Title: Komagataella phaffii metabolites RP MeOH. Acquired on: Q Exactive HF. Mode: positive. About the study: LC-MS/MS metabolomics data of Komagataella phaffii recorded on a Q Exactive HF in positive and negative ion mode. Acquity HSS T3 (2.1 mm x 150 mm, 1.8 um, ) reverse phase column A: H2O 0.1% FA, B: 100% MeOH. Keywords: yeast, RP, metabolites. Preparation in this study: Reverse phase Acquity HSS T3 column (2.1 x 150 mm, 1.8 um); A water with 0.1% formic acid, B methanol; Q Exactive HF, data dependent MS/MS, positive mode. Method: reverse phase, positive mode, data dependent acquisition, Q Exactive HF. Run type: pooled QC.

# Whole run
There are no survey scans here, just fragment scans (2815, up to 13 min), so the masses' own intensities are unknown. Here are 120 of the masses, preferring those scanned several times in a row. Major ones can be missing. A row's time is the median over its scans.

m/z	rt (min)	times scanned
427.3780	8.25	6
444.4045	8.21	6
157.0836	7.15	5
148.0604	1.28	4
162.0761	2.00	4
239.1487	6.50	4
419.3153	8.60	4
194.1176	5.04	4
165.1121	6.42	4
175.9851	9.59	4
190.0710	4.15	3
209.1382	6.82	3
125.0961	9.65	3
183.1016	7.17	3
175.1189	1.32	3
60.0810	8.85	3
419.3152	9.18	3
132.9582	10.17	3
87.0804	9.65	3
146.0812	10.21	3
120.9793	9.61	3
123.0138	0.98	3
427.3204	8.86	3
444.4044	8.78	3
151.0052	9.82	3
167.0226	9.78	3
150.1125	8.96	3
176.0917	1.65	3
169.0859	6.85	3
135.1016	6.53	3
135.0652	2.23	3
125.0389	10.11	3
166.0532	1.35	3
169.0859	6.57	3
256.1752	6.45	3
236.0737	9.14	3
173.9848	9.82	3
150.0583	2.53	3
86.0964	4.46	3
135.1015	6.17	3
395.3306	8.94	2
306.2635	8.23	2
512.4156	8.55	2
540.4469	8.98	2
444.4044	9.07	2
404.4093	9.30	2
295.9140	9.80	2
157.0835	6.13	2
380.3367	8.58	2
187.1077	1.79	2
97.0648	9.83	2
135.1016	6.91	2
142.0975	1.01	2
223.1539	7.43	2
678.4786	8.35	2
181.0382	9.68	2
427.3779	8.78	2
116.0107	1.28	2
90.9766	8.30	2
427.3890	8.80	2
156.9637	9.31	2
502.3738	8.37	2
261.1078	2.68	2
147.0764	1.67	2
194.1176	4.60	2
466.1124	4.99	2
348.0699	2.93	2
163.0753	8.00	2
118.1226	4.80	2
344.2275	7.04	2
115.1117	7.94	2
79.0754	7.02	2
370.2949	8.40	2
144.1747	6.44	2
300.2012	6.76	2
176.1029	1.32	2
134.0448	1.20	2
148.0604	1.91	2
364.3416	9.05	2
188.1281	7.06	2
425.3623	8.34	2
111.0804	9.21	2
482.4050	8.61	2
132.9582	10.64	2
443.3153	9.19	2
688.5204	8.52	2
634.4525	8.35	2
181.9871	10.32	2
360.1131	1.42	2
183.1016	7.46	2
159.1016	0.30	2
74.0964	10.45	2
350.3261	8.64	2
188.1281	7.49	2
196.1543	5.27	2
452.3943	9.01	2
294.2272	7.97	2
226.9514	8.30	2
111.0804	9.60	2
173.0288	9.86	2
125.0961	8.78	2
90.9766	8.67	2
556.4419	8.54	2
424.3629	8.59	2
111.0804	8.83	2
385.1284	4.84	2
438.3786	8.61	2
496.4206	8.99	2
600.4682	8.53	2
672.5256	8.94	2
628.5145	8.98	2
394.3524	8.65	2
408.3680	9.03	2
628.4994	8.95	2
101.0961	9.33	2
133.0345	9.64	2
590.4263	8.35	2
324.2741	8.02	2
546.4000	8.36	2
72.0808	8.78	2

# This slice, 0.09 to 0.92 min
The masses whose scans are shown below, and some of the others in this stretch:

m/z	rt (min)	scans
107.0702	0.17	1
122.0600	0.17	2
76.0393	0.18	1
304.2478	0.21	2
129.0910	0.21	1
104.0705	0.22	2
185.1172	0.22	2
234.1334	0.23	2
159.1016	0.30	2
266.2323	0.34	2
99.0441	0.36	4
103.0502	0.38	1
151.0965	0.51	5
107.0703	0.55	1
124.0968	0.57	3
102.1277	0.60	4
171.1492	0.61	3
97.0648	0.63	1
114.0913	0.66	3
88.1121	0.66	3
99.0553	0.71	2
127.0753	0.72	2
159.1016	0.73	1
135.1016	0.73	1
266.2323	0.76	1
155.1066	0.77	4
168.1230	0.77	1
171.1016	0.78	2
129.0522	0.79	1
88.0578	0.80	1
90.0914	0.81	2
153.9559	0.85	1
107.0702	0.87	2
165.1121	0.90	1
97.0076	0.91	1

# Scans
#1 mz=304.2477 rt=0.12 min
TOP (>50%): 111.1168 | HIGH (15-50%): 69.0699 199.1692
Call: Ion formula C16H34NO4+; adduct and structure open.
Peak formulas, by exact mass:
69.0699 C5H9+
111.1168 C8H15+
199.1692 C12H23O2+

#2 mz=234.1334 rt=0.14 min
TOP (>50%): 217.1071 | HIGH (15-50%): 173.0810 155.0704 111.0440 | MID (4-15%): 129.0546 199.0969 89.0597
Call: Ion formula C10H20NO5+; adduct and structure open.
Peak formulas, by exact mass:
89.0597 C4H9O2+
111.0440 C6H7O2+
129.0546 C6H9O3+
155.0704 C8H11O3+
173.0810 C8H13O4+ (C2H7NO lost)
199.0969 C10H15O4+ (H2O + NH3 lost)
217.1071 C10H17O5+ (NH3 lost)

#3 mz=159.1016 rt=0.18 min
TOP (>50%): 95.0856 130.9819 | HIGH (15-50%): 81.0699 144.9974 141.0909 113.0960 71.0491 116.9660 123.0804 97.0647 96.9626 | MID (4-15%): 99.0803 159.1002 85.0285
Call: Likely formula C8H14O3 ([M+H]+, ion C8H15O3+).
Peak formulas, by exact mass:
71.0491 C4H7O+ (C4H8O2 lost)
81.0699 C6H9+ (C2H6O3 lost)
85.0285 C4H5O2+ (C4H10O lost)
95.0856 C7H11+ (CH2O2 + H2O lost)
97.0647 C6H9O+ (C2H6O2 lost)
99.0803 C6H11O+ (C2H4O2 lost)
113.0960 C7H13O+ (CH2O2 lost)
123.0804 C8H11O+ (2 H2O lost)
141.0909 C8H13O2+ (H2O lost)
159.1002 precursor

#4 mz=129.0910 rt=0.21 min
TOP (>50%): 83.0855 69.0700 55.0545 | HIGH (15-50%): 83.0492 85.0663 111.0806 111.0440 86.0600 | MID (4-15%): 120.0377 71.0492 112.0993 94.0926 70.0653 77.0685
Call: Neutral losses: H2O to 111.0806, CH2O2 to 83.0855, C2H6O to 83.0492, C2H4O2 to 69.0700. By mass alone: 111.0806 C7H11O+, 86.0600 C4H8NO+, 83.0855 C6H11+, 83.0492 C5H7O+, 71.0492 C4H7O+, 70.0653 C4H8N+, 69.0700 C5H9+, 55.0545 C4H7+.

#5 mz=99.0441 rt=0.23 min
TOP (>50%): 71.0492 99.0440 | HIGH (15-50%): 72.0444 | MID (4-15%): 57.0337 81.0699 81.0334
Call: Ion formula C5H7O2+; adduct and structure open.
Peak formulas, by exact mass:
57.0337 C3H5O+ (C2H2O lost)
71.0492 C4H7O+ (CO lost)
81.0334 C5H5O+ (H2O lost)
99.0440 precursor

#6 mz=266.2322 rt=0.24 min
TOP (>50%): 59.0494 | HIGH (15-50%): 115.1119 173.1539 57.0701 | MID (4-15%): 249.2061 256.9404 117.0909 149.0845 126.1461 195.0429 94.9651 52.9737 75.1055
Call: [M+NH4]+ of C13H28O4; a weak lead is Tri(propylene glycol) butyl ether, CCCCOCC(C)OCC(C)OCC(C)O or something close to it. Likely class: Organooxygen compounds.
Peak formulas, by exact mass:
57.0701 C4H9+
59.0494 C3H7O+
115.1119 C7H15O+
117.0909 C6H13O2+
173.1539 C10H21O2+
249.2061 C13H29O4+ (NH3 lost)
Ranked candidates for C13H28O4 [M+NH4]+:
Tri(propylene glycol) butyl ether, CCCCOCC(C)OCC(C)OCC(C)O: 0.18
3-[3-(3-butoxypropoxy)propoxy]propan-1-ol, CCCCOCCCOCCCOCCCO: 0.14
something else: 0.68

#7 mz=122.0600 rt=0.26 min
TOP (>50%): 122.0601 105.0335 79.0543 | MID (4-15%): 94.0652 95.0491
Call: Ion formula C7H8NO+; adduct and structure open. Likely class: Benzene and substituted derivatives.
Peak formulas, by exact mass:
79.0543 C6H7+ (HNCO lost)
94.0652 C6H8N+ (CO lost)
95.0491 C6H7O+ (HCN lost)
105.0335 C7H5O+ (NH3 lost)
122.0601 precursor

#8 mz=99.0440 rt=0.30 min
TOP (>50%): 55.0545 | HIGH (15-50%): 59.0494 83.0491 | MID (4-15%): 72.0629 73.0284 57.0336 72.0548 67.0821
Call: Ion formula C5H7O2+; adduct and structure open.
Peak formulas, by exact mass:
55.0545 C4H7+ (CO2 lost)
57.0336 C3H5O+ (C2H2O lost)
73.0284 C3H5O2+ (C2H2 lost)

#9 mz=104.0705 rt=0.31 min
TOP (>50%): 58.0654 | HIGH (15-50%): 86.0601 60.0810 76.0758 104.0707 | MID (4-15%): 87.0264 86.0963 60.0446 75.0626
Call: Likely formula C4H9NO2 ([M+H]+, ion C4H10NO2+).
Peak formulas, by exact mass:
58.0654 C3H8N+ (CH2O2 lost)
60.0446 C2H6NO+ (C2H4O lost)
60.0810 C3H10N+ (CO2 lost)
76.0758 C3H10NO+ (CO lost)
86.0601 C4H8NO+ (H2O lost)
104.0707 precursor

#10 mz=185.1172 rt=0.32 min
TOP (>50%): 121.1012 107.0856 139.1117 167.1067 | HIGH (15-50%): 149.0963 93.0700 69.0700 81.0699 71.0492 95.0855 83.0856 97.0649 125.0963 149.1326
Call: Ion formula C10H17O3+; adduct and structure open.
Peak formulas, by exact mass:
69.0700 C5H9+
71.0492 C4H7O+
81.0699 C6H9+
83.0856 C6H11+
93.0700 C7H9+ (C3H8O3 lost)
95.0855 C7H11+ (C3H6O3 lost)
97.0649 C6H9O+ (C4H8O2 lost)
107.0856 C8H11+ (C2H6O3 lost)
121.1012 C9H13+ (CH2O2 + H2O lost)
125.0963 C8H13O+ (C2H4O2 lost)
139.1117 C9H15O+ (CH2O2 lost)
149.0963 C10H13O+ (2 H2O lost)
167.1067 C10H15O2+ (H2O lost)

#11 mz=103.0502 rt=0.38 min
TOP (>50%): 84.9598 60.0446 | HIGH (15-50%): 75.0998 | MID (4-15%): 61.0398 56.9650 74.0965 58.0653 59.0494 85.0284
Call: Ion formula probably C3H7N2O2+. The call may need more than this one scan.

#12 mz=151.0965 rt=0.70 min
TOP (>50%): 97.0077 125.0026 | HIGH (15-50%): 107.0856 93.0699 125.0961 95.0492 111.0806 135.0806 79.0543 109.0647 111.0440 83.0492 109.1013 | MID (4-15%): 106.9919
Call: Likely formula C6H14O4 ([M+H]+, ion C6H15O4+). Some main peaks are unassigned, so the spectrum may be mixed.

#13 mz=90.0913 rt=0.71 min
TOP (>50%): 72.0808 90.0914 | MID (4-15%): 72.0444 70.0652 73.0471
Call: [M+H]+ of C4H11NO; a weak lead is Dimethylethanolamine, CN(C)CCO or something close to it. Likely class: Organonitrogen compounds.
Peak formulas, by exact mass:
72.0808 C4H10N+ (H2O lost)
90.0914 precursor
Ranked candidates for C4H11NO [M+H]+:
Dimethylethanolamine, CN(C)CCO: 0.45
something else: 0.55

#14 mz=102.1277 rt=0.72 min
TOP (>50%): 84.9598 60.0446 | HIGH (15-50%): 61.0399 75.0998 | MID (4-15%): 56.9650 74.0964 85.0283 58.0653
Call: Ion formula probably C6H16N+. Some main peaks are unassigned, so the spectrum may be mixed.

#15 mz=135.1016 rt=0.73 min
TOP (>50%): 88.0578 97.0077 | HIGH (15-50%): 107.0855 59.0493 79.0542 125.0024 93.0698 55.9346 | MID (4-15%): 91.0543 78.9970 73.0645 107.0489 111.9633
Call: Ion formula probably C6H15O3+.

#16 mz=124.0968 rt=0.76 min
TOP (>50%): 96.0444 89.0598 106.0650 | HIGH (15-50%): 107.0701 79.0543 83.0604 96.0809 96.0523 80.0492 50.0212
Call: Neutral losses: NH3 to 107.0701, H2O + NH3 to 89.0598. By mass alone: 107.0701 C4H11O3+.

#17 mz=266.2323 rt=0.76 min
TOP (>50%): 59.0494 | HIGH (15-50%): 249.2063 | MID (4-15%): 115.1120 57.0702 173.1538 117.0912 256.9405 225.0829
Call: [M+NH4]+ of C13H28O4; a weak lead is Tri(propylene glycol) butyl ether, CCCCOCC(C)OCC(C)OCC(C)O or something close to it.
Peak formulas, by exact mass:
57.0702 C4H9+
59.0494 C3H7O+
115.1120 C7H15O+
117.0912 C6H13O2+
173.1538 C10H21O2+
249.2063 C13H29O4+ (NH3 lost)
Ranked candidates for C13H28O4 [M+NH4]+:
Tri(propylene glycol) butyl ether, CCCCOCC(C)OCC(C)OCC(C)O: 0.19
3-[3-(3-butoxypropoxy)propoxy]propan-1-ol, CCCCOCCCOCCCOCCCO: 0.14
something else: 0.67

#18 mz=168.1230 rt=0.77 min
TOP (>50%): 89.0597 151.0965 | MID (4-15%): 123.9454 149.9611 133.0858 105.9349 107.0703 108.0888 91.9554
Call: [M+NH4]+ of C6H14O4; a weak lead is Triethylene glycol, OCCOCCOCCO or something close to it.
Peak formulas, by exact mass:
89.0597 C4H9O2+
107.0703 C4H11O3+ (C2H7NO lost)
133.0858 C6H13O3+ (H2O + NH3 lost)
151.0965 C6H15O4+ (NH3 lost)
Ranked candidates for C6H14O4 [M+NH4]+:
Triethylene glycol, OCCOCCOCCO: 0.48
something else: 0.52

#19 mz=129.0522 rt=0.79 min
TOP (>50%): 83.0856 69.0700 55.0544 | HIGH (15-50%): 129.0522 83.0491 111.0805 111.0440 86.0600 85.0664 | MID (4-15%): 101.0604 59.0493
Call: Ion formula probably C4H10NaO3+. This ion alone may not settle the call.

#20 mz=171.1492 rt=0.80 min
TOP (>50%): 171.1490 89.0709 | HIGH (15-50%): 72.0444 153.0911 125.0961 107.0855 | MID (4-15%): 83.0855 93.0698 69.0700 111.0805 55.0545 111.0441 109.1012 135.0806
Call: Ion formula probably C9H19N2O+. The call may need more than this one scan.
Peak formulas, by exact mass:
55.0545 C4H7+
69.0700 C5H9+
72.0444 C3H6NO+ (C6H13N lost)
83.0855 C6H11+ (C3H8N2O lost)
89.0709 C3H9N2O+ (C6H10 lost)
93.0698 C7H9+
107.0855 C8H11+
109.1012 C8H13+ (CH6N2O lost)
111.0805 C7H11O+ (C2H8N2 lost)
125.0961 C8H13O+ (CH6N2 lost)
171.1490 precursor
Ranked candidates for C9H18N2O [M+H]+:
3-Cyclohexyl-1,1-dimethylurea, CN(C)C(=O)NC1CCCCC1: 0.12
something else: 0.88

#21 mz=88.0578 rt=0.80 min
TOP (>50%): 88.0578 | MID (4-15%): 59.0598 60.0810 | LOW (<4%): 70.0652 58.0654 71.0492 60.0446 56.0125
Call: Unassigned.

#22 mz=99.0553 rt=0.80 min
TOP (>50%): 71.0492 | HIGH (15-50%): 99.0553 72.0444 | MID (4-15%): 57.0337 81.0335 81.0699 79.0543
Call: Likely formula C4H6N2O ([M+H]+, ion C4H7N2O+).

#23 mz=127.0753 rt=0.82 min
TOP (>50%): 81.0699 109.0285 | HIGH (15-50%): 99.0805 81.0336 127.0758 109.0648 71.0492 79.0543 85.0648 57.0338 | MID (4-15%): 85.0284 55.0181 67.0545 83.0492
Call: Ion formula C7H11O2+; adduct and structure open.
Peak formulas, by exact mass:
55.0181 C3H3O+ (C4H8O lost)
57.0338 C3H5O+ (C4H6O lost)
67.0545 C5H7+ (C2H4O2 lost)
71.0492 C4H7O+ (C3H4O lost)
79.0543 C6H7+ (CH4O2 lost)
81.0336 C5H5O+ (C2H6O lost)
81.0699 C6H9+ (CH2O2 lost)
83.0492 C5H7O+ (C2H4O lost)
85.0284 C4H5O2+ (C3H6 lost)
85.0648 C5H9O+ (C2H2O lost)
99.0805 C6H11O+ (CO lost)
109.0648 C7H9O+ (H2O lost)
127.0758 precursor

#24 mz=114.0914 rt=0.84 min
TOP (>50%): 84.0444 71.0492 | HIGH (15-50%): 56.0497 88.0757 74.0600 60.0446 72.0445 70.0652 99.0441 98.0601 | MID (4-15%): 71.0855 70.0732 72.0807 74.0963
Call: Likely formula C6H11NO ([M+H]+, ion C6H12NO+).
Peak formulas, by exact mass:
56.0497 C3H6N+ (C3H6O lost)
60.0446 C2H6NO+ (C4H6 lost)
70.0652 C4H8N+ (C2H4O lost)
71.0492 C4H7O+ (C2H5N lost)
71.0855 C5H11+ (HNCO lost)
72.0445 C3H6NO+ (C3H6 lost)
72.0807 C4H10N+ (C2H2O lost)
74.0600 C3H8NO+ (C3H4 lost)
84.0444 C4H6NO+ (C2H6 lost)
88.0757 C4H10NO+ (C2H2 lost)
98.0601 C5H8NO+ (CH4 lost)

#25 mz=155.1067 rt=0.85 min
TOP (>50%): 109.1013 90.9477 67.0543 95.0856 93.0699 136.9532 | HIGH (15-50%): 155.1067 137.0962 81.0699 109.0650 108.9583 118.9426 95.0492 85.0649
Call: Likely formula C9H14O2 ([M+H]+, ion C9H15O2+).
Peak formulas, by exact mass:
67.0543 C5H7+ (C4H8O2 lost)
81.0699 C6H9+ (C3H6O2 lost)
85.0649 C5H9O+ (C4H6O lost)
93.0699 C7H9+ (C2H6O2 lost)
95.0492 C6H7O+ (C3H8O lost)
95.0856 C7H11+ (C2H4O2 lost)
109.0650 C7H9O+ (C2H6O lost)
109.1013 C8H13+ (CH2O2 lost)
137.0962 C9H13O+ (H2O lost)
155.1067 precursor

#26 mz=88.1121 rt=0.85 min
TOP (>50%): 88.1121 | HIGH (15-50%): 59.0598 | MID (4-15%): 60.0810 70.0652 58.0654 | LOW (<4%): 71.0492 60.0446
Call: Likely formula C5H13N ([M+H]+, ion C5H14N+).

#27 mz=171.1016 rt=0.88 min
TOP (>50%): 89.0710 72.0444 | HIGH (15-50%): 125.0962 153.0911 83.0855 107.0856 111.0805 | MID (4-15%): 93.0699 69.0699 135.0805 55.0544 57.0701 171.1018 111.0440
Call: Likely formula C9H14O3 ([M+H]+, ion C9H15O3+).
Peak formulas, by exact mass:
55.0544 C4H7+
57.0701 C4H9+
69.0699 C5H9+
83.0855 C6H11+ (C3H4O3 lost)
93.0699 C7H9+ (C2H6O3 lost)
107.0856 C8H11+ (CH2O2 + H2O lost)
111.0440 C6H7O2+ (C3H8O lost)
111.0805 C7H11O+ (C2H4O2 lost)
125.0962 C8H13O+ (CH2O2 lost)
135.0805 C9H11O+ (2 H2O lost)
153.0911 C9H13O2+ (H2O lost)
171.1018 precursor

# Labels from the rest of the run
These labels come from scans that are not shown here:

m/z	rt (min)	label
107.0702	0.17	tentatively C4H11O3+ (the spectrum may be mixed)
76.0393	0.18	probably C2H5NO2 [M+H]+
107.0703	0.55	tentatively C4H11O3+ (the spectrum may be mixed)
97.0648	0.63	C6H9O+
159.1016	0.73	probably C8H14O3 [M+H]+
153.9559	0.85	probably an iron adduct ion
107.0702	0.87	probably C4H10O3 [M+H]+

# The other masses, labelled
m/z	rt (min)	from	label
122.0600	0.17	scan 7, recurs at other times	C7H8NO+ (perhaps background, or a peak's tail)
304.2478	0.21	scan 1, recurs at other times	C16H34NO4+ (perhaps background, or a peak's tail)
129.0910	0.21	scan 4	unknown
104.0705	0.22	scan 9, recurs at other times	probably C4H9NO2 [M+H]+ (perhaps background, or a peak's tail)
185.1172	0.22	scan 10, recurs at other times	C10H17O3+ (perhaps background, or a peak's tail)
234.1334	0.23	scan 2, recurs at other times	C10H20NO5+ (perhaps background, or a peak's tail)
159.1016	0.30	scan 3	probably C8H14O3 [M+H]+
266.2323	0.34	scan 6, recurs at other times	tentatively Tri(propylene glycol) butyl ether or an isomer, C13H28O4 [M+NH4]+, usually a lab contaminant (perhaps background, or a peak's tail)
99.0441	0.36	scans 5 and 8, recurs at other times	C5H7O2+ (perhaps background, or a peak's tail)
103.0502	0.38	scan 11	tentatively C3H7N2O2+
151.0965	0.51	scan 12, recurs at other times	probably C6H14O4 [M+H]+ (the spectrum may be mixed) (perhaps background, or a peak's tail)
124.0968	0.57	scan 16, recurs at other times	unknown (perhaps background, or a peak's tail)
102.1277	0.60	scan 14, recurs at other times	tentatively C6H16N+ (the spectrum may be mixed) (perhaps background, or a peak's tail)
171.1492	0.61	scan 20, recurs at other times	tentatively C9H19N2O+ (perhaps background, or a peak's tail)
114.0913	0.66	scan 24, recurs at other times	probably C6H11NO [M+H]+ (perhaps background, or a peak's tail)
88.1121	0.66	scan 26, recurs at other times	probably C5H13N [M+H]+ (perhaps background, or a peak's tail)
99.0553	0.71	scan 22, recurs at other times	probably C4H6N2O [M+H]+ (perhaps background, or a peak's tail)
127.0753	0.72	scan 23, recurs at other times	C7H11O2+ (perhaps background, or a peak's tail)
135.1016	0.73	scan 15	tentatively C6H15O3+
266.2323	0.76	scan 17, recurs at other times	tentatively Tri(propylene glycol) butyl ether or an isomer, C13H28O4 [M+NH4]+, usually a lab contaminant (perhaps background, or a peak's tail)
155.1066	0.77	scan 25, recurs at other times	probably C9H14O2 [M+H]+ (perhaps background, or a peak's tail)
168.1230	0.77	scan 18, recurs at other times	tentatively Triethylene glycol or an isomer, C6H14O4 [M+NH4]+, usually a lab contaminant (perhaps background, or a peak's tail)
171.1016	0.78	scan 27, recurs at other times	probably C9H14O3 [M+H]+ (perhaps background, or a peak's tail)
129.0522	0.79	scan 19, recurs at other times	tentatively C4H10NaO3+ (perhaps background, or a peak's tail)
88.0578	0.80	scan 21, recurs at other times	unknown (perhaps background, or a peak's tail)
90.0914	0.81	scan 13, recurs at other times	tentatively Dimethylethanolamine or an isomer, C4H11NO [M+H]+ (perhaps background, or a peak's tail)
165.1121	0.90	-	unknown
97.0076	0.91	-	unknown